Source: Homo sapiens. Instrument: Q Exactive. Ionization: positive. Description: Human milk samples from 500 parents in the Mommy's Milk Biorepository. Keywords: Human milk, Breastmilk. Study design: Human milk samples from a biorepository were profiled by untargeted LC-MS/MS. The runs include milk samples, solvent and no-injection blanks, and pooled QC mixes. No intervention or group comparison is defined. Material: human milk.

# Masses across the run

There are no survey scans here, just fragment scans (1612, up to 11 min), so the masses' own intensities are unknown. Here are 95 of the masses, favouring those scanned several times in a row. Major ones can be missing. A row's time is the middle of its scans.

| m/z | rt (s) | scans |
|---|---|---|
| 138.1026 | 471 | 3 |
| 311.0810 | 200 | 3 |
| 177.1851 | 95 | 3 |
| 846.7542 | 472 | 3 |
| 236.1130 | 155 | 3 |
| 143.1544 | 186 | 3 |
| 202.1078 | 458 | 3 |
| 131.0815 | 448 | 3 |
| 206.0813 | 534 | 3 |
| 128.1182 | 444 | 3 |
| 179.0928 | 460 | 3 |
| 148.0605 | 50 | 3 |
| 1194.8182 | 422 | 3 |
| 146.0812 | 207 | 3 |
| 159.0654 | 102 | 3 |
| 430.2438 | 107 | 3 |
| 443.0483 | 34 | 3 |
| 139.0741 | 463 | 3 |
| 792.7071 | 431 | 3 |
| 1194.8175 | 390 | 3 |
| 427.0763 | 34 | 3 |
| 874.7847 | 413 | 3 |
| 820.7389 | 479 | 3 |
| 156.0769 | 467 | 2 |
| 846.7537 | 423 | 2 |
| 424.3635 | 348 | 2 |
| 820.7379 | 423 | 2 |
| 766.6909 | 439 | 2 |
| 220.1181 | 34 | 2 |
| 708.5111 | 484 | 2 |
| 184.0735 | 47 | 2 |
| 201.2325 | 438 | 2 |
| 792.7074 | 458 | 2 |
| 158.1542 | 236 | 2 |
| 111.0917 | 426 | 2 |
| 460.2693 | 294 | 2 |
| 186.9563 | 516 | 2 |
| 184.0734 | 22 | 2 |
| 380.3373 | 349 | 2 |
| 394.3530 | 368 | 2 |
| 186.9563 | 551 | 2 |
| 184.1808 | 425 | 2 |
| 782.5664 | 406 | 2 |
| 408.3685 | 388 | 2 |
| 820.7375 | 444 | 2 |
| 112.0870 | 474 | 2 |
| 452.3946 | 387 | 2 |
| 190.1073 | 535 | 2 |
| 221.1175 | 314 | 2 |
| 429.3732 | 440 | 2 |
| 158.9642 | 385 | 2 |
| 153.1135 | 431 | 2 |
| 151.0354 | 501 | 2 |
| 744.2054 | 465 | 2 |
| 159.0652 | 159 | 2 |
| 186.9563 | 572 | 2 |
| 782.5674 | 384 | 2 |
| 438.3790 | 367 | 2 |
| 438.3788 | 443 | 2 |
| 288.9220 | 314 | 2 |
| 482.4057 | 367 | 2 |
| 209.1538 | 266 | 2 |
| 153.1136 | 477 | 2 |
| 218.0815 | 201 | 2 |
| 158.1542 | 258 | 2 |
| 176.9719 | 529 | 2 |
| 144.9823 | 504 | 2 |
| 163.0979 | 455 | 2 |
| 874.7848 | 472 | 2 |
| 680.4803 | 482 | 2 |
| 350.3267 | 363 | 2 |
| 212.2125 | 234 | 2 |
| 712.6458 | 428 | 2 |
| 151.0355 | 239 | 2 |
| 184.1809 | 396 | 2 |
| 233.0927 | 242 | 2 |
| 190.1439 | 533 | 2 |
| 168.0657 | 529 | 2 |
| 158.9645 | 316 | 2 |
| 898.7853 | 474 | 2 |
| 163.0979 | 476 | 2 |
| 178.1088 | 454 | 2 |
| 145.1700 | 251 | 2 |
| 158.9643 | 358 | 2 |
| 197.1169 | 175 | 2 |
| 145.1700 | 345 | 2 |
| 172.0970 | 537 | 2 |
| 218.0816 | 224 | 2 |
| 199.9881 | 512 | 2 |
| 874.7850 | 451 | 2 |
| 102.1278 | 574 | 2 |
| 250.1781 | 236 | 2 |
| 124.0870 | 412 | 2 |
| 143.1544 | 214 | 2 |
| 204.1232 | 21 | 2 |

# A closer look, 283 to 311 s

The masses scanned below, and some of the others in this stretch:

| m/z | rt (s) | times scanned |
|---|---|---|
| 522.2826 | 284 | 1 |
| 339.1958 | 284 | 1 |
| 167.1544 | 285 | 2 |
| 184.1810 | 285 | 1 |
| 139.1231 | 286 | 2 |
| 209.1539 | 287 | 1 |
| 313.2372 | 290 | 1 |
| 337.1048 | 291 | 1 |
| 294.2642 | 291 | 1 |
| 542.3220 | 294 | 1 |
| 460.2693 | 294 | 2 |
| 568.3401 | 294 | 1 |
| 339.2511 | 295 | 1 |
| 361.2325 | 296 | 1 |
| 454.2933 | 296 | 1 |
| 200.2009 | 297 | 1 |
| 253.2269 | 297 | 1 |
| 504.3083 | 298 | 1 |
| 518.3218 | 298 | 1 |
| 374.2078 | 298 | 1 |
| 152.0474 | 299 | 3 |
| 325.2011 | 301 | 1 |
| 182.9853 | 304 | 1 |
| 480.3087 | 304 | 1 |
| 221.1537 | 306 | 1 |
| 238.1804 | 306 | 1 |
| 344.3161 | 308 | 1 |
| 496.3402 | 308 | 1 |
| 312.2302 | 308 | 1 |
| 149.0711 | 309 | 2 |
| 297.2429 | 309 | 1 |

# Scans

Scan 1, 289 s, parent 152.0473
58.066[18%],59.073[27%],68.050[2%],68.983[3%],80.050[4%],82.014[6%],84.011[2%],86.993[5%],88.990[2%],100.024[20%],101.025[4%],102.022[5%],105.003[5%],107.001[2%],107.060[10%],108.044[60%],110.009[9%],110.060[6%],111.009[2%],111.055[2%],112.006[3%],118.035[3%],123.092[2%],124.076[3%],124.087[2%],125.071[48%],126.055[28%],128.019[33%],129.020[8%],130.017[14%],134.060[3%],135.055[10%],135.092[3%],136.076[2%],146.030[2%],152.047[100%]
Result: Tentative composition C6H11KNO+. Another ion of the same compound would help confirm this. Some main peaks are unassigned, so the spectrum may be mixed.

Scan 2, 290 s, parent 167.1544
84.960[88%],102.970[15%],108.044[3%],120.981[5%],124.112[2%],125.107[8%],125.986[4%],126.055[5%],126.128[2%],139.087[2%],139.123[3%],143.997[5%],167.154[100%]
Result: Tentative composition C10H19N2+. The call may need more than this one scan. Some main peaks are unassigned, so the spectrum may be mixed.

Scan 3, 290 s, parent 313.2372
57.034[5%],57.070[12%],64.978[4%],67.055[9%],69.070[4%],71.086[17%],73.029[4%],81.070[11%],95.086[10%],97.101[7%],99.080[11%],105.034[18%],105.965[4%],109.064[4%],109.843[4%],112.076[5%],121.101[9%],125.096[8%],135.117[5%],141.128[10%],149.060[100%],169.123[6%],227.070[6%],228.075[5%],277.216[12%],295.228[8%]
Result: Ion C18H33O4+, likely [M+H]+ of C18H32O4; structure open. (p = 0.74).
Peaks: 57.034 = C3H5O+ | 57.070 = C4H9+ | 67.055 = C5H7+ | 71.086 = C5H11+ | 73.029 = C3H5O2+ | 81.070 = C6H9+ | 95.086 = C7H11+ | 97.101 = C7H13+ | 99.080 = C6H11O+ | 105.034 = C7H5O+ | 121.101 = C9H13+ (loss of C9H20O4) | 125.096 = C8H13O+ (loss of C10H20O3) | 135.117 = C10H15+ (loss of C8H18O4) | 141.128 = C9H17O+ (loss of C9H16O3) | 149.060 = C9H9O2+ | 169.123 = C10H17O2+ (loss of C8H16O2) | 277.216 = C18H29O2+ (loss of 2 H2O)

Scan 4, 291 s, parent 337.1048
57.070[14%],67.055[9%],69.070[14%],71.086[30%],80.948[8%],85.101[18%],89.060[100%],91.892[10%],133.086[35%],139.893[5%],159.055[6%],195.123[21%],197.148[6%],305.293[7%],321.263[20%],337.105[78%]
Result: [M+Na]+ of C18H18O5, probably Diethylene glycol dibenzoate, O=C(OCCOCCOC(=O)c1ccccc1)c1ccccc1. Another ion of the same compound would help confirm this. (p = 0.79).
Peaks: 57.070 = C4H9+ | 67.055 = C5H7+ | 69.070 = C5H9+ | 71.086 = C5H11+ | 85.101 = C6H13+ | 337.105 = C18H18NaO5+ (precursor)

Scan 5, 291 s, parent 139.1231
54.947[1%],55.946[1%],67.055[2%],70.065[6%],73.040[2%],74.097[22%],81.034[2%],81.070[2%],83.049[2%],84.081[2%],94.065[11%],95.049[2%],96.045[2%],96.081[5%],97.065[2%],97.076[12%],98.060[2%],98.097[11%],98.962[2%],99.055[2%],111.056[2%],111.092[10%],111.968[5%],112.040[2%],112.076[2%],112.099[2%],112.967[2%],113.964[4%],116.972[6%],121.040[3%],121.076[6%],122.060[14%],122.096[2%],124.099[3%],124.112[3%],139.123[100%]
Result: Tentative composition C8H15N2+. (p = 0.88).
Peaks: 67.055 = C5H7+ (loss of C3H8N2) | 70.065 = C4H8N+ (loss of C4H7N) | 74.097 = C4H12N+ (loss of C4H3N) | 81.070 = C6H9+ (loss of C2H6N2) | 84.081 = C5H10N+ (loss of C3H5N) | 94.065 = C6H8N+ (loss of C2H7N) | 96.081 = C6H10N+ (loss of C2H5N) | 97.076 = C5H9N2+ (loss of C3H6) | 98.097 = C6H12N+ (loss of C2H3N) | 111.092 = C6H11N2+ (loss of C2H4) | 122.096 = C8H12N+ (loss of NH3) | 139.123 = C8H15N2+ (precursor)

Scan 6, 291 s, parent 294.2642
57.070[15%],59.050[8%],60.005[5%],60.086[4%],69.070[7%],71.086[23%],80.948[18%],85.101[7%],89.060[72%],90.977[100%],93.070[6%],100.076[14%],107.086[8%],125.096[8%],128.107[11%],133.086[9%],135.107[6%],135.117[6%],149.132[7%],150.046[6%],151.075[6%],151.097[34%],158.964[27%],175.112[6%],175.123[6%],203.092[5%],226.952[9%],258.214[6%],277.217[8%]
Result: Ion C15H36NO4+, likely [M+NH4]+ of C15H32O4; structure open. (p = 0.88). Class: Organooxygen compounds.
Possible structures for C15H32O4 [M+NH4]+ (probability): 2-[2-(2-nonoxyethoxy)ethoxy]ethanol, CCCCCCCCCOCCOCCOCCO 44% | 2-[2-[2-(7-methyloctoxy)ethoxy]ethoxy]ethanol, CC(C)CCCCCCOCCOCCOCCO 3% | 2-[2-[2-(6-methyloctoxy)ethoxy]ethoxy]ethanol, CCC(C)CCCCCOCCOCCOCCO 3% | 2-[2-[2-(2-methyloctoxy)ethoxy]ethoxy]ethanol, CCCCCCC(C)COCCOCCOCCO 3% | other 47%
Peaks: 57.070 = C4H9+ | 59.050 = C3H7O+ | 69.070 = C5H9+ | 71.086 = C5H11+ | 85.101 = C6H13+ | 93.070 = C7H9+ | 107.086 = C8H11+ | 125.096 = C8H13O+ | 135.117 = C10H15+ | 149.132 = C11H17+ | 151.097 = C6H15O4+ (loss of C9H21N)

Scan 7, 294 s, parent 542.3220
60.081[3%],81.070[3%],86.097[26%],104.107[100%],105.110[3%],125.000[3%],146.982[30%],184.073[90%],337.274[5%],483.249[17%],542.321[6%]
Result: Likely the lipid LPC 20:5 (C28H48NO7P, [M+H]+). (p = 0.78).
Peaks: 86.097 = C5H12N+ | 104.107 = C5H14NO+ | 184.073 = C5H15NO4P+ | 337.274 = C21H37O3+ | 542.321 = C28H49NO7P+ (precursor)

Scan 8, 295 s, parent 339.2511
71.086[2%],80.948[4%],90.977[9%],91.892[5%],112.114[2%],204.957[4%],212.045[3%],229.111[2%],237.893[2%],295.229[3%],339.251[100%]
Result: Ion formula C18H36NaO4+; adduct and structure open. Another ion of the same compound would help confirm this.

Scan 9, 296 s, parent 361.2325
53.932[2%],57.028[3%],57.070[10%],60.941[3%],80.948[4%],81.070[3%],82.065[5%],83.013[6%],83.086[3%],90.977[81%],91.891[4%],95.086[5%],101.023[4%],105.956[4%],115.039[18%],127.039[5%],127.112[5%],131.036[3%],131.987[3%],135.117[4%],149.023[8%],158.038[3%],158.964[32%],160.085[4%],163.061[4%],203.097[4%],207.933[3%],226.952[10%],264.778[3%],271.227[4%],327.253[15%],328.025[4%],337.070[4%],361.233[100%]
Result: Small ions: 163.061 C6H11O5+, 127.112 C8H15O+, 127.039 C6H7O3+, 115.039 C5H7O3+, 95.086 C7H11+, 83.013 C4H3O2+, 82.065 C5H8N+, 57.070 C4H9+.

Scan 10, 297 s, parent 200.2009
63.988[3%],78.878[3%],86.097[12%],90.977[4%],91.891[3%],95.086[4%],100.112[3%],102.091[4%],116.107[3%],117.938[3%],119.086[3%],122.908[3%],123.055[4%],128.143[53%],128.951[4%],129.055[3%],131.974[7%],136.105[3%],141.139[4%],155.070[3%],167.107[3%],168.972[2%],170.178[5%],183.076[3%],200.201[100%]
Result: Ion formula C12H26NO+; adduct and structure open. (p = 0.98).
Peaks: 86.097 = C5H12N+ (loss of C7H14O) | 95.086 = C7H11+ | 100.112 = C6H14N+ (loss of C6H12O) | 102.091 = C5H12NO+ (loss of C7H14) | 116.107 = C6H14NO+ (loss of C6H12) | 128.143 = C8H18N+ (loss of C4H8O) | 200.201 = C12H26NO+ (precursor)

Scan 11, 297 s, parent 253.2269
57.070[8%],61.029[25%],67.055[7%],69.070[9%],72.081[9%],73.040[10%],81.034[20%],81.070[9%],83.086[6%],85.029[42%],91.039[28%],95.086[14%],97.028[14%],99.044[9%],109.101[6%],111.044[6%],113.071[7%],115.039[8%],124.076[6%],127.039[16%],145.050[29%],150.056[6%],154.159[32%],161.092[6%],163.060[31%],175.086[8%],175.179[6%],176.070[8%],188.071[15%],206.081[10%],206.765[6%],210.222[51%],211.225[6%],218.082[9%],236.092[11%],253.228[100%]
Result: Losses from the precursor: HNCO to 210.222, C6H6 to 175.179. Small ions: 154.159 C10H20N+, 124.076 C7H10NO+, 113.071 C5H9N2O+, 109.101 C8H13+, 95.086 C7H11+, 83.086 C6H11+, 81.070 C6H9+, 81.034 C5H5O+, 73.040 C2H5N2O+, 72.081 C4H10N+, 69.070 C5H9+, 67.055 C5H7+.

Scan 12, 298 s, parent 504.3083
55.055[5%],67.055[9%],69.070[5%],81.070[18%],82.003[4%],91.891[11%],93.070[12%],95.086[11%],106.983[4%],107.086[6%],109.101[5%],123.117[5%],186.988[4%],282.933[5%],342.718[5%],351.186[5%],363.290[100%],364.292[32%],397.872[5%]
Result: Level 3: LPE 20:3 | C25H46NO7P | [M+H]+.
Peaks: 55.055 = C4H7+ | 67.055 = C5H7+ | 69.070 = C5H9+ | 81.070 = C6H9+ | 93.070 = C7H9+ | 95.086 = C7H11+ | 107.086 = C8H11+ | 109.101 = C8H13+ | 123.117 = C9H15+ | 363.290 = C23H39O3+ (loss of C2H8NO4P)

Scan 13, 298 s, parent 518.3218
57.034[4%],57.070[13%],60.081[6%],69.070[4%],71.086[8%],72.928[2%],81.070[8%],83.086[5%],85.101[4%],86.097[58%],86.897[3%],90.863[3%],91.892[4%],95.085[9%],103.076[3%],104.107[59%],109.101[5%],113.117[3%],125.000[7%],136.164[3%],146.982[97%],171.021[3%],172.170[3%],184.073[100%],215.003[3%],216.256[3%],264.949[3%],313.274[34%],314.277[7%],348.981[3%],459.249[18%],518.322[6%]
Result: Ion formula C24H50NNaO7P+; adduct and structure open. (p = 1.00). Class: Glycerophospholipids.
Peaks: 57.070 = C4H9+ | 60.081 = C3H10N+ | 71.086 = C5H11+ | 81.070 = C6H9+ | 83.086 = C6H11+ | 85.101 = C6H13+ | 86.097 = C5H12N+ | 95.085 = C7H11+ | 104.107 = C5H14NO+ | 109.101 = C8H13+ | 146.982 = C2H5NaO4P+ | 313.274 = C19H37O3+ | 459.249 = C21H41NaO7P+ (loss of C3H9N) | 518.322 = C24H50NNaO7P+ (precursor)

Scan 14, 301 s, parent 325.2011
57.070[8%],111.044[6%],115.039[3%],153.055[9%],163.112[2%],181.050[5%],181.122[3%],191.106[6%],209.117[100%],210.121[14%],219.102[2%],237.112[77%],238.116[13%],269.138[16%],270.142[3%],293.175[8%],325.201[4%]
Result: Ion C18H29O5+, likely [M+H]+ of C18H28O5; structure open. (p = 0.83).
Peaks: 57.070 = C4H9+ | 111.044 = C6H7O2+ | 153.055 = C8H9O3+ (loss of C10H20O2) | 181.050 = C9H9O4+ (loss of C9H20O) | 191.106 = C12H15O2+ (loss of C6H14O3) | 209.117 = C12H17O3+ (loss of C6H12O2) | 237.112 = C13H17O4+ (loss of C5H12O) | 269.138 = C14H21O5+ (loss of C4H8) | 293.175 = C17H25O4+ (loss of CH4O) | 325.201 = C18H29O5+ (precursor)

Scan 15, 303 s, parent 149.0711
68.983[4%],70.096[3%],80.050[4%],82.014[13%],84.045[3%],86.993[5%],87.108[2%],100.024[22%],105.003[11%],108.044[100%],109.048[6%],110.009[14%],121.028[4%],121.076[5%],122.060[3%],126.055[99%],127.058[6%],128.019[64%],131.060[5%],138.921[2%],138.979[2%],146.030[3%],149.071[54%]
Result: Ion formula C8H9N2O+; adduct and structure open. Some main peaks are unassigned, so the spectrum may be mixed.

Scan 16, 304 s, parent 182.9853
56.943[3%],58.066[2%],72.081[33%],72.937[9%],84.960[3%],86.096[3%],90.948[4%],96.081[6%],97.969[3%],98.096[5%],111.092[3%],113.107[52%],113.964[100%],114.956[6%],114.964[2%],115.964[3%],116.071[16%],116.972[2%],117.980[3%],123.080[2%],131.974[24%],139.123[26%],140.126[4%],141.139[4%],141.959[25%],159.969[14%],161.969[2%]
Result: Reads as inorganic or metal-containing ion. (p = 0.80)

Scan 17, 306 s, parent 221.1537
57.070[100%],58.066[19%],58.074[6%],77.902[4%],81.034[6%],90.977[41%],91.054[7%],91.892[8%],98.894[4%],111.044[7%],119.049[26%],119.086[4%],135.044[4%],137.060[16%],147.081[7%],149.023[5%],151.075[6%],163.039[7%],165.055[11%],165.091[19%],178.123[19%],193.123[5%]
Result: [M+H]+ of C14H20O2, probably 2,6-Di-tert-butyl-1,4-benzoquinone, CC(C)(C)C1=CC(=O)C=C(C(C)(C)C)C1=O. (p = 0.82).
Possible structures for C14H20O2 [M+H]+ (probability): 2,6-Di-tert-butyl-1,4-benzoquinone, CC(C)(C)C1=CC(=O)C=C(C(C)(C)C)C1=O 82% | CC(C)(C)C1=CC(=O)C(C(C)(C)C)=CC1=O 7% | other 11%
Peaks: 57.070 = C4H9+ (loss of C10H12O2) | 81.034 = C5H5O+ (loss of C9H16O) | 91.054 = C7H7+ (loss of C7H14O2) | 111.044 = C6H7O2+ (loss of C8H14) | 119.049 = C8H7O+ (loss of C6H14O) | 119.086 = C9H11+ (loss of C5H10O2) | 135.044 = C8H7O2+ (loss of C6H14) | 137.060 = C8H9O2+ (loss of C6H12) | 147.081 = C10H11O+ (loss of C4H10O) | 151.075 = C9H11O2+ (loss of C5H10) | 165.091 = C10H13O2+ (loss of C4H8) | 193.123 = C12H17O2+ (loss of C2H4)

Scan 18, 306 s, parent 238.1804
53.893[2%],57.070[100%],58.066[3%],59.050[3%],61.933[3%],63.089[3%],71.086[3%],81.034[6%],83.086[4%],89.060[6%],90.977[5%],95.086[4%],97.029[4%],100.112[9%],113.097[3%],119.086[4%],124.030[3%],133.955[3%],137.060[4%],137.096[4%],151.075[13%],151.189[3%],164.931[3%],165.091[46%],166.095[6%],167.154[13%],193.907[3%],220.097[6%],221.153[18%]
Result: Comes out with scan 17, and the two masses fit one molecule, C14H20O2, as [M+H]+ there and [M+NH4]+ here. Tentatively 2,6-Di-tert-butyl-1,4-benzoquinone, CC(C)(C)C1=CC(=O)C=C(C(C)(C)C)C1=O (C14H20O2, [M+NH4]+). (p = 0.60).
Possible structures for C14H20O2 [M+NH4]+ (probability): 2,6-Di-tert-butyl-1,4-benzoquinone, CC(C)(C)C1=CC(=O)C=C(C(C)(C)C)C1=O 60% | CC(C)(C)C1=CC(=O)C(C(C)(C)C)=CC1=O 12% | other 28%
Peaks: 57.070 = C4H9+ (loss of C10H15NO2) | 81.034 = C5H5O+ (loss of C9H19NO) | 137.060 = C8H9O2+ (loss of C6H15N) | 151.075 = C9H11O2+ (loss of C5H13N) | 165.091 = C10H13O2+ (loss of C4H11N) | 221.153 = C14H21O2+ (loss of NH3)

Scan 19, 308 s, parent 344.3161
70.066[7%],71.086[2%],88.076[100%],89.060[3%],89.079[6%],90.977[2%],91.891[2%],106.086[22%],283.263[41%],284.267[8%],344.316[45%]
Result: Tentatively N,N-bis(2-hydroxyethyl)hexadecanamide, CCCCCCCCCCCCCCCC(=O)N(CCO)CCO or a related isomer (C20H41NO3, [M+H]+). (p = 0.66). Class: Fatty Acyls.
Peaks: 70.066 = C4H8N+ | 88.076 = C4H10NO+ | 106.086 = C4H12NO2+ | 283.263 = C18H35O2+ (loss of C2H7NO) | 344.316 = C20H42NO3+ (precursor)

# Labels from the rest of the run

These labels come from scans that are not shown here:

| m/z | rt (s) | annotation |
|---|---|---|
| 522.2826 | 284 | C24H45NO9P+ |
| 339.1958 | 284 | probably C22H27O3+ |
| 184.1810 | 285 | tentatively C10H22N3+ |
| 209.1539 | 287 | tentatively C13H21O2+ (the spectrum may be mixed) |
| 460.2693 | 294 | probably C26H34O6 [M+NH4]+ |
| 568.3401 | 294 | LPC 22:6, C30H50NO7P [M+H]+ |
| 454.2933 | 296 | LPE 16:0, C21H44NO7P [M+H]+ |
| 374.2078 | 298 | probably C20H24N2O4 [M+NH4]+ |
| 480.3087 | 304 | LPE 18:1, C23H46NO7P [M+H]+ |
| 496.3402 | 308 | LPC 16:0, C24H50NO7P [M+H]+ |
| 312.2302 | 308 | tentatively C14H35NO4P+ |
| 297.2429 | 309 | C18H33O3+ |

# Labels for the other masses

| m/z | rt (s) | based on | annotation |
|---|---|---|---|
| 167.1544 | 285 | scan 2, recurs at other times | tentatively C10H19N2+ (the spectrum may be mixed) (perhaps background, or a peak's tail) |
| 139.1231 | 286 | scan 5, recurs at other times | tentatively C8H15N2+ (perhaps background, or a peak's tail) |
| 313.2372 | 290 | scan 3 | probably C18H32O4 [M+H]+ |
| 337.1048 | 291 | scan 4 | likely Diethylene glycol dibenzoate, C18H18O5 [M+Na]+, usually a lab contaminant |
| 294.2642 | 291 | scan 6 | probably C15H32O4 [M+NH4]+ |
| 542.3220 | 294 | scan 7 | likely LPC 20:5, C28H48NO7P [M+H]+ |
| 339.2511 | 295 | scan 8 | probably C18H36NaO4+ |
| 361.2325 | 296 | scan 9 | unassigned |
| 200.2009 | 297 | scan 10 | C12H26NO+ |
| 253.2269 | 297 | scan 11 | unassigned |
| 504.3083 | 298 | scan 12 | LPE 20:3, C25H46NO7P [M+H]+ |
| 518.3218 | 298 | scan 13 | C24H50NNaO7P+ |
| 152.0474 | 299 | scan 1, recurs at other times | tentatively C6H11KNO+ (the spectrum may be mixed) (perhaps background, or a peak's tail) |
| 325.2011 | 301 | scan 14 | probably C18H28O5 [M+H]+ |
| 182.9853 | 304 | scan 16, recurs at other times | probably an inorganic or metal-containing ion (perhaps background, or a peak's tail) |
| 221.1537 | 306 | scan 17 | likely 2,6-Di-tert-butyl-1,4-benzoquinone, C14H20O2 [M+H]+, usually a lab contaminant |
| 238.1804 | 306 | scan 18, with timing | probably [M+NH4]+ of the molecule that gives 221.1537 (likely 2,6-Di-tert-butyl-1,4-benzoquinone), usually a lab contaminant |
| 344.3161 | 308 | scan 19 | tentatively N,N-bis(2-hydroxyethyl)hexadecanamide or an isomer, C20H41NO3 [M+H]+, usually a lab contaminant |
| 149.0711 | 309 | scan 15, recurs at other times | probably C8H9N2O+ (the spectrum may be mixed) (perhaps background, or a peak's tail) |

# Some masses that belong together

- At 306 s, 2 masses probably come from one molecule, likely 2,6-Di-tert-butyl-1,4-benzoquinone (C14H20O2), usually a lab contaminant: 221.1537 [M+H]+ and 238.1804 [M+NH4]+.